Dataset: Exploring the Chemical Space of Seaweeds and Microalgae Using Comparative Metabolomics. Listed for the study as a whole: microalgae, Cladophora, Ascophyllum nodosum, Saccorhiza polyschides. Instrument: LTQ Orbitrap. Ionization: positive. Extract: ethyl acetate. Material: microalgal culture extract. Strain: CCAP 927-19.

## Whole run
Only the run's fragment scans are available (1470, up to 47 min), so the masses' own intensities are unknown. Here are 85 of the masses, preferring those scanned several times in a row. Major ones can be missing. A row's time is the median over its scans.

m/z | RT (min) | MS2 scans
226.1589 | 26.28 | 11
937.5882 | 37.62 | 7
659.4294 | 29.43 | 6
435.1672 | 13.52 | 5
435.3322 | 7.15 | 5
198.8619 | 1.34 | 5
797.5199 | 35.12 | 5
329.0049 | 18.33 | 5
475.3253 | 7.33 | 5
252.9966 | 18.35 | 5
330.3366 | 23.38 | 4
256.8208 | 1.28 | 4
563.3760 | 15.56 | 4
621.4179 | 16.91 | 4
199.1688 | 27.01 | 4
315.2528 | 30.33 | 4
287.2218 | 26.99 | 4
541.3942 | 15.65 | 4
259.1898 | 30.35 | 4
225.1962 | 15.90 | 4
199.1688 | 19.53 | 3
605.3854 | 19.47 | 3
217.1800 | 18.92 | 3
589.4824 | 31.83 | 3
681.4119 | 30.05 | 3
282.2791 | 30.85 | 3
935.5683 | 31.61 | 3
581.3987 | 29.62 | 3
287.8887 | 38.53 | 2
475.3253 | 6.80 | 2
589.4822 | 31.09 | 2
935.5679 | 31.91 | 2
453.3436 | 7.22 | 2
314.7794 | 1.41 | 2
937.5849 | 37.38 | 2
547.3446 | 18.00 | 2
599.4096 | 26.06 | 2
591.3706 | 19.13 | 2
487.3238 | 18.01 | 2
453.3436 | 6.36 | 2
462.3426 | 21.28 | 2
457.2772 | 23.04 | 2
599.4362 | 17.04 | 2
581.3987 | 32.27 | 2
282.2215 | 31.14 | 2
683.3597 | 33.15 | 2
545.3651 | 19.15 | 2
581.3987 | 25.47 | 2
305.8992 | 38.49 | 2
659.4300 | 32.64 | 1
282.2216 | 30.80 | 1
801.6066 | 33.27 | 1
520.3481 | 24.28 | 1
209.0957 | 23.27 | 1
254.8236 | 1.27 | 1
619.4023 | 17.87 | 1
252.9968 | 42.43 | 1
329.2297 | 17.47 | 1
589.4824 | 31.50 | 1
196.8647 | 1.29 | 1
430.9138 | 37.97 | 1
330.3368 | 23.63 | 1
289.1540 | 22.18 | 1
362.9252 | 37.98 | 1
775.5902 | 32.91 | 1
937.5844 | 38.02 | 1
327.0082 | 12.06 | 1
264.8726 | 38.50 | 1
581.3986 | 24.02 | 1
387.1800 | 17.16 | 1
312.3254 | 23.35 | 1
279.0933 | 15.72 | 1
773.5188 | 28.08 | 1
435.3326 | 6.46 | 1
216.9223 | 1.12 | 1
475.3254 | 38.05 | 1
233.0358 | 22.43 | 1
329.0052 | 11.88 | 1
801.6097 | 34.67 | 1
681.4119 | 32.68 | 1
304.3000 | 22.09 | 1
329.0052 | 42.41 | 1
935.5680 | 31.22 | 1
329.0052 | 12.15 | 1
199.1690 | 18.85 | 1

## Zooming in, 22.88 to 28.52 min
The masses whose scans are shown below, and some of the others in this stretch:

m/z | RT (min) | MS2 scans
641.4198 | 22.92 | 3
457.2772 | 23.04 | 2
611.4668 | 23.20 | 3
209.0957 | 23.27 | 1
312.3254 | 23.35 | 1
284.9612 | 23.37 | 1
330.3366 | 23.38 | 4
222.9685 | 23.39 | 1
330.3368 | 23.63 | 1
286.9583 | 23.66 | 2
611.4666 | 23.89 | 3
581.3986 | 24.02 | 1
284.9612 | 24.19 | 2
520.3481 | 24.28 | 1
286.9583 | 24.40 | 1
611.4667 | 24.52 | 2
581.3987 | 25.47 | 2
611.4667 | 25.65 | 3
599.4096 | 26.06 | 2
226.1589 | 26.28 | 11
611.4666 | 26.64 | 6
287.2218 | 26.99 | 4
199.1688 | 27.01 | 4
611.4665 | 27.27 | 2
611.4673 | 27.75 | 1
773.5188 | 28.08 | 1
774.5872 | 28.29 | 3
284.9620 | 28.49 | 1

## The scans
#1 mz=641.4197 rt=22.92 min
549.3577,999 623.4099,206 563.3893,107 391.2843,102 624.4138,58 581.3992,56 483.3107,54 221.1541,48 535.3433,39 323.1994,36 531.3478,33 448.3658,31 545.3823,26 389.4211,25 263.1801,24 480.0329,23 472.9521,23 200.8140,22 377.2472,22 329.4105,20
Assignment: Formula only (level 4): ion C42H57O5+; adduct uncertain.
Peak assignments:
- 623.4099 = C42H55O4+ (loss of H2O)
- 581.3992 = C40H53O3+ (loss of C2H4O2)
- 563.3893 = C40H51O2+ (loss of C2H6O3)
- 549.3577 = C35H49O5+ (loss of C7H8)
- 483.3107 = C30H43O5+
- 391.2843 = C24H39O4+
- 221.1541 = C14H21O2+

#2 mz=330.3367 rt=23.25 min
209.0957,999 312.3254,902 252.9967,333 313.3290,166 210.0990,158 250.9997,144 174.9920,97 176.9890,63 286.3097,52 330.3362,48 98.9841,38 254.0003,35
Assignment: C20H44NO2+; most likely C20H43NO2 as [M+H]+. No structure assigned. Much of the strong signal is not assigned to this ion.

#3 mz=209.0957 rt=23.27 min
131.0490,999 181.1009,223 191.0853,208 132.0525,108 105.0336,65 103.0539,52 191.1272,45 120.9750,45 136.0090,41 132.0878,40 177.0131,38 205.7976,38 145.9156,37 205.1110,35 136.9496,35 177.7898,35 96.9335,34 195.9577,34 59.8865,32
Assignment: Neutral losses: H2O to 191.0853, CO to 181.1009, C6H6 to 131.0490. Tentative formulas, best first: C15H13O+ 0.89. Assuming C15H13O+: peaks explained: 191.0853 C15H11+, 181.1009 C14H13+, 131.0490 C9H7O+, 105.0336 C7H5O+, 103.0539 C8H7+. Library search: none.

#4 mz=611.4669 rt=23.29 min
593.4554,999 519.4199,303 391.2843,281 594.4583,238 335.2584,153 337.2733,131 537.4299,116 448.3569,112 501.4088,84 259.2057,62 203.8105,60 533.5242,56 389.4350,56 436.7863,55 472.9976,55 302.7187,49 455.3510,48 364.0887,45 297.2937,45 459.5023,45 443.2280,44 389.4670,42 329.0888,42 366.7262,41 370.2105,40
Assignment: Ion formula probably C39H63O5+.
Peak assignments:
- 593.4554 = C39H61O4+ (loss of H2O)
- 537.4299 = C36H57O3+ (loss of C3H6O2)
- 519.4199 = C36H55O2+ (loss of C3H8O3)
- 501.4088 = C36H53O+
- 455.3510 = C30H47O3+
- 391.2843 = C24H39O4+
- 337.2733 = C21H37O3+
- 335.2584 = C21H35O3+
- 259.2057 = C18H27O+

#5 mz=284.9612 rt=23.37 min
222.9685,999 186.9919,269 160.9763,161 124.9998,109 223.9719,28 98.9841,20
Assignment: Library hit: Tris(2-chloroethyl) phosphate; C6H12Cl3O4P; [M+H]+; O=P(OCCCl)(OCCCl)OCCCl.

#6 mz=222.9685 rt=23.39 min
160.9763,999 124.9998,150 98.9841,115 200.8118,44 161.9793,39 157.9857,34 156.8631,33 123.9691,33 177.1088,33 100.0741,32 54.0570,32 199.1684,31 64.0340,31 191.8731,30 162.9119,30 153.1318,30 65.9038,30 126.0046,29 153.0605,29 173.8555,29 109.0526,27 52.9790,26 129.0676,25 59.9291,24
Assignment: The ion is C4H10Cl2O4P+. Possibly formed in the source.

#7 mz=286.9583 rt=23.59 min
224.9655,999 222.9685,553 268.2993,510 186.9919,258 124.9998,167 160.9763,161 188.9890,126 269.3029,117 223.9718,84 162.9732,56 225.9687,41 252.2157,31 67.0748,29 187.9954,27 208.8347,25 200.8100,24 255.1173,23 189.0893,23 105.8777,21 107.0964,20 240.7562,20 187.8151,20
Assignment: Likely inorganic or metal-containing ion.

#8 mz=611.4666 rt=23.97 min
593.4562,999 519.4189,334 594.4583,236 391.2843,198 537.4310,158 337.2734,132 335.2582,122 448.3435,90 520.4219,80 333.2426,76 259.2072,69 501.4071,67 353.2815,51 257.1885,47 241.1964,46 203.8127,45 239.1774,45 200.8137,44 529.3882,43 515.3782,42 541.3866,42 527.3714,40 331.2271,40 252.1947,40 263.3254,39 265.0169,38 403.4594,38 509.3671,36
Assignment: Ion formula probably C39H63O5+.
Peak assignments:
- 593.4562 = C39H61O4+ (loss of H2O)
- 537.4310 = C36H57O3+ (loss of C3H6O2)
- 529.3882 = C33H53O5+ (loss of C6H10)
- 519.4189 = C36H55O2+ (loss of C3H8O3)
- 391.2843 = C24H39O4+
- 337.2734 = C21H37O3+
- 335.2582 = C21H35O3+
- 333.2426 = C21H33O3+

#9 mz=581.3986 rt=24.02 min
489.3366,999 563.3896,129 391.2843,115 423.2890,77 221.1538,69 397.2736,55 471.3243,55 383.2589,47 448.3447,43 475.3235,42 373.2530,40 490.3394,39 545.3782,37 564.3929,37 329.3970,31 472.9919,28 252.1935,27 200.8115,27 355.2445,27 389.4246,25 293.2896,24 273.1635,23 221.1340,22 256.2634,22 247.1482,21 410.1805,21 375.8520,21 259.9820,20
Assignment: Tentative formulas, best first: C40H53O3+ 0.92. Assuming C40H53O3+: fragment formulas: 563.3896 C40H51O2+, 489.3366 C33H45O3+, 471.3243 C33H43O2+, 423.2890 C28H39O3+, 397.2736 C26H37O3+, 383.2589 C25H35O3+, 221.1538 C14H21O2+. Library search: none.

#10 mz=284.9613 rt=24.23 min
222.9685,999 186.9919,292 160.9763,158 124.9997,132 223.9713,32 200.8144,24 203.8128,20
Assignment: Tentatively Tris(2-chloroethyl) phosphate, O=P(OCCCl)(OCCCl)OCCCl (C6H12Cl3O4P, [M+H]+).
Chance of each structure for C6H12Cl3O4P [M+H]+:
- Tris(2-chloroethyl) phosphate, O=P(OCCCl)(OCCCl)OCCCl 0.58
- other 0.42

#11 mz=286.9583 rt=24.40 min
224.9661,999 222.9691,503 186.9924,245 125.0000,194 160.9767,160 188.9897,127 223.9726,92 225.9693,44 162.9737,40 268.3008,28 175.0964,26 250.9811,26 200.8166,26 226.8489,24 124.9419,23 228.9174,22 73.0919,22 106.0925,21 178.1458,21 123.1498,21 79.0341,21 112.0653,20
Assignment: Likely inorganic or metal-containing ion.

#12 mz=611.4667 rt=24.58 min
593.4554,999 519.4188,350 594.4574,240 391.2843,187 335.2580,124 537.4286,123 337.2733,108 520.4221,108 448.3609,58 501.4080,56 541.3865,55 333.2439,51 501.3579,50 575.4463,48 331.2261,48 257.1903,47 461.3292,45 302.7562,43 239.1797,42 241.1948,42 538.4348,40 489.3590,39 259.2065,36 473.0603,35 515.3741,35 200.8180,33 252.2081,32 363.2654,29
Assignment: Ion formula probably C39H63O5+.
Peak assignments:
- 593.4554 = C39H61O4+ (loss of H2O)
- 575.4463 = C39H59O3+ (loss of 2 H2O)
- 537.4286 = C36H57O3+ (loss of C3H6O2)
- 519.4188 = C36H55O2+ (loss of C3H8O3)
- 501.4080 = C36H53O+
- 501.3579 = C31H49O5+
- 391.2843 = C24H39O4+
- 337.2733 = C21H37O3+
- 335.2580 = C21H35O3+
- 331.2261 = C21H31O3+
- 257.1903 = C18H25O+
- 241.1948 = C18H25+
- 239.1797 = C18H23+

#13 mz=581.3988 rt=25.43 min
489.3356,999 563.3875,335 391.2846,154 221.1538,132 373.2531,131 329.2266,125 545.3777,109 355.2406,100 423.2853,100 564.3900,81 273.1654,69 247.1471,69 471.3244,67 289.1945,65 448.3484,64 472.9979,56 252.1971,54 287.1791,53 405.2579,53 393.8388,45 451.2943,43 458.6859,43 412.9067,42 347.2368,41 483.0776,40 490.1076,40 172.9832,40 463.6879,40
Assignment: Neutral losses: H2O to 563.3875, 2 H2O to 545.3777. Tentative formulas, best first: C32H57N2O5S+ 0.19. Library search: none.

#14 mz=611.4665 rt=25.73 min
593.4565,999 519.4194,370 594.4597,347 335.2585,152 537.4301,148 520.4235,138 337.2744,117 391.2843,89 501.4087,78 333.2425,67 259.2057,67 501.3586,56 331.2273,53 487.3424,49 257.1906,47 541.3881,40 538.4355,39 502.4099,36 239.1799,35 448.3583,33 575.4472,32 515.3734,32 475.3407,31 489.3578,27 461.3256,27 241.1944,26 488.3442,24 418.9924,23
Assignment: Ion formula probably C39H63O5+.
Peak assignments:
- 593.4565 = C39H61O4+ (loss of H2O)
- 537.4301 = C36H57O3+ (loss of C3H6O2)
- 519.4194 = C36H55O2+ (loss of C3H8O3)
- 501.4087 = C36H53O+
- 501.3586 = C31H49O5+
- 487.3424 = C30H47O5+
- 391.2843 = C24H39O4+
- 337.2744 = C21H37O3+
- 335.2585 = C21H35O3+
- 333.2425 = C21H33O3+
- 331.2273 = C21H31O3+
- 259.2057 = C18H27O+
- 257.1906 = C18H25O+

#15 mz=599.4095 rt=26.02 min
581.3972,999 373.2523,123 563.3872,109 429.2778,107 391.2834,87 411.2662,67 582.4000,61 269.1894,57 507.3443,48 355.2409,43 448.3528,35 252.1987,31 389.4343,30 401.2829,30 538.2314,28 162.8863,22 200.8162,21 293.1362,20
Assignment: The ion is C40H55O4+.
Peak assignments:
- 581.3972 = C40H53O3+ (loss of H2O)
- 563.3872 = C40H51O2+ (loss of 2 H2O)
- 429.2778 = C30H37O2+
- 391.2834 = C24H39O4+
- 373.2523 = C27H33O+
- 355.2409 = C27H31+
- 269.1894 = C19H25O+

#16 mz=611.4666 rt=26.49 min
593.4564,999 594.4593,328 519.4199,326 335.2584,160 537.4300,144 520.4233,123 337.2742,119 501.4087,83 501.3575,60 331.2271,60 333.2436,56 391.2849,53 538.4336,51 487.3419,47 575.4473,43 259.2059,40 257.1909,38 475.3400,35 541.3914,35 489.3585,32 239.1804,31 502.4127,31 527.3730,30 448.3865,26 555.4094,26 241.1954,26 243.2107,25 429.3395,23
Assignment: Ion formula probably C39H63O5+.
Peak assignments:
- 593.4564 = C39H61O4+ (loss of H2O)
- 575.4473 = C39H59O3+ (loss of 2 H2O)
- 537.4300 = C36H57O3+ (loss of C3H6O2)
- 519.4199 = C36H55O2+ (loss of C3H8O3)
- 501.4087 = C36H53O+
- 501.3575 = C31H49O5+
- 487.3419 = C30H47O5+
- 391.2849 = C24H39O4+
- 337.2742 = C21H37O3+
- 335.2584 = C21H35O3+
- 331.2271 = C21H31O3+
- 259.2059 = C18H27O+

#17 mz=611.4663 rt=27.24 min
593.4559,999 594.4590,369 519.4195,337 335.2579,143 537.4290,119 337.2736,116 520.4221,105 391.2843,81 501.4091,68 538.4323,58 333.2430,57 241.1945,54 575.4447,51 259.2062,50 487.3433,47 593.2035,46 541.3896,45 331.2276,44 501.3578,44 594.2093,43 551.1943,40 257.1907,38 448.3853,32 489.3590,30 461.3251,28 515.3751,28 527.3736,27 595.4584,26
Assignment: Ion formula probably C39H63O5+.
Peak assignments:
- 593.4559 = C39H61O4+ (loss of H2O)
- 575.4447 = C39H59O3+ (loss of 2 H2O)
- 541.3896 = C34H53O5+ (loss of C5H10)
- 537.4290 = C36H57O3+ (loss of C3H6O2)
- 519.4195 = C36H55O2+ (loss of C3H8O3)
- 501.4091 = C36H53O+
- 501.3578 = C31H49O5+
- 391.2843 = C24H39O4+
- 337.2736 = C21H37O3+
- 335.2579 = C21H35O3+
- 333.2430 = C21H33O3+
- 331.2276 = C21H31O3+
- 259.2062 = C18H27O+
- 241.1945 = C18H25+

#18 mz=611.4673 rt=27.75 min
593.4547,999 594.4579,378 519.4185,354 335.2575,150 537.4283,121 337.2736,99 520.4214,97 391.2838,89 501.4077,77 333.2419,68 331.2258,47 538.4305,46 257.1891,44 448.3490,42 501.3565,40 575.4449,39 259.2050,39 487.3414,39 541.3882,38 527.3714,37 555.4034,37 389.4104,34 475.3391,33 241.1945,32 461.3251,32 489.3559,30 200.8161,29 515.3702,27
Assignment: Ion formula probably C39H63O5+.
Peak assignments:
- 593.4547 = C39H61O4+ (loss of H2O)
- 519.4185 = C36H55O2+ (loss of C3H8O3)
- 501.4077 = C36H53O+
- 501.3565 = C31H49O5+
- 391.2838 = C24H39O4+
- 337.2736 = C21H37O3+
- 335.2575 = C21H35O3+
- 333.2419 = C21H33O3+
- 331.2258 = C21H31O3+
- 257.1891 = C18H25O+

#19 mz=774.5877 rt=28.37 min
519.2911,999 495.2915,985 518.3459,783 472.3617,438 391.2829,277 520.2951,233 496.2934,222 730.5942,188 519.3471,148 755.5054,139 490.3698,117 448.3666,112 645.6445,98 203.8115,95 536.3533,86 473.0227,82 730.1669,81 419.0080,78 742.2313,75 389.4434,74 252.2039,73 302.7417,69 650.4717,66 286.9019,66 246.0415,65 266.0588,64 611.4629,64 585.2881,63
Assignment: Ion formula probably C46H80NO8+. Another ion of the same compound would help confirm this.

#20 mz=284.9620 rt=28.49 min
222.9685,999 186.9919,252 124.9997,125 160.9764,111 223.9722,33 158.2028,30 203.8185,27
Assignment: [M+H]+ of C6H12Cl3O4P; a weak lead is Tris(2-chloroethyl) phosphate, O=P(OCCCl)(OCCCl)OCCCl or something close to it.
Chance of each structure for C6H12Cl3O4P [M+H]+:
- Tris(2-chloroethyl) phosphate, O=P(OCCCl)(OCCCl)OCCCl 0.43
- other 0.57

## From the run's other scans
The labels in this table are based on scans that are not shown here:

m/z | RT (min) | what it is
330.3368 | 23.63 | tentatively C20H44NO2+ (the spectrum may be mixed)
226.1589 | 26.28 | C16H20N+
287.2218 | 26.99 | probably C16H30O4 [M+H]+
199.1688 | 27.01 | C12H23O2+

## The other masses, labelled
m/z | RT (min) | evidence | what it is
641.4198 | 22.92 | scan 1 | C42H57O5+
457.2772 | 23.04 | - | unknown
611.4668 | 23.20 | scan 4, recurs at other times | tentatively C39H63O5+ (perhaps background, or a peak's tail)
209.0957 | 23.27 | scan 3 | unknown
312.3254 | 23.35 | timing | probably [M+H-H2O]+ of the molecule that gives 330.3366 (C20H43NO2)
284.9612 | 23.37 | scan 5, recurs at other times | putatively Tris(2-chloroethyl) phosphate, C6H12Cl3O4P [M+H]+, usually a lab contaminant (perhaps background, or a peak's tail)
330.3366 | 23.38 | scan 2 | probably C20H43NO2 [M+H]+ (the spectrum may be mixed)
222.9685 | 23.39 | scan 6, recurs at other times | probably C4H10Cl2O4P+ (perhaps background, or a peak's tail)
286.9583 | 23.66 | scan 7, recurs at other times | probably an inorganic or metal-containing ion (perhaps background, or a peak's tail)
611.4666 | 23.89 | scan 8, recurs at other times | tentatively C39H63O5+ (perhaps background, or a peak's tail)
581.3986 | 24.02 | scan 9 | unknown
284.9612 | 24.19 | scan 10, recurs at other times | tentatively Tris(2-chloroethyl) phosphate, C6H12Cl3O4P [M+H]+, usually a lab contaminant (perhaps background, or a peak's tail)
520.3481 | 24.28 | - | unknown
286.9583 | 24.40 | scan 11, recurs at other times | probably an inorganic or metal-containing ion (perhaps background, or a peak's tail)
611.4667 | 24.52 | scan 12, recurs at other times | tentatively C39H63O5+ (perhaps background, or a peak's tail)
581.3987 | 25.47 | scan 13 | unknown
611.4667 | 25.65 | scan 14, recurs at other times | tentatively C39H63O5+ (perhaps background, or a peak's tail)
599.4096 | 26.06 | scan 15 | C40H55O4+
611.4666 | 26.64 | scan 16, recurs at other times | tentatively C39H63O5+ (perhaps background, or a peak's tail)
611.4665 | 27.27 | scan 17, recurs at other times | tentatively C39H63O5+ (perhaps background, or a peak's tail)
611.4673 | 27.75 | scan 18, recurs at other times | tentatively C39H63O5+ (perhaps background, or a peak's tail)
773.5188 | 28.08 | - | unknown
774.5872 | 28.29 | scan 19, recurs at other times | tentatively C46H80NO8+ (perhaps background, or a peak's tail)
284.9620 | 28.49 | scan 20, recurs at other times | tentatively Tris(2-chloroethyl) phosphate or an isomer, C6H12Cl3O4P [M+H]+, usually a lab contaminant (perhaps background, or a peak's tail)

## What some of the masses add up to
- At 23.38 min, 2 masses probably come from one molecule, C20H43NO2: 330.3366 [M+H]+ and 312.3254 [M+H-H2O]+.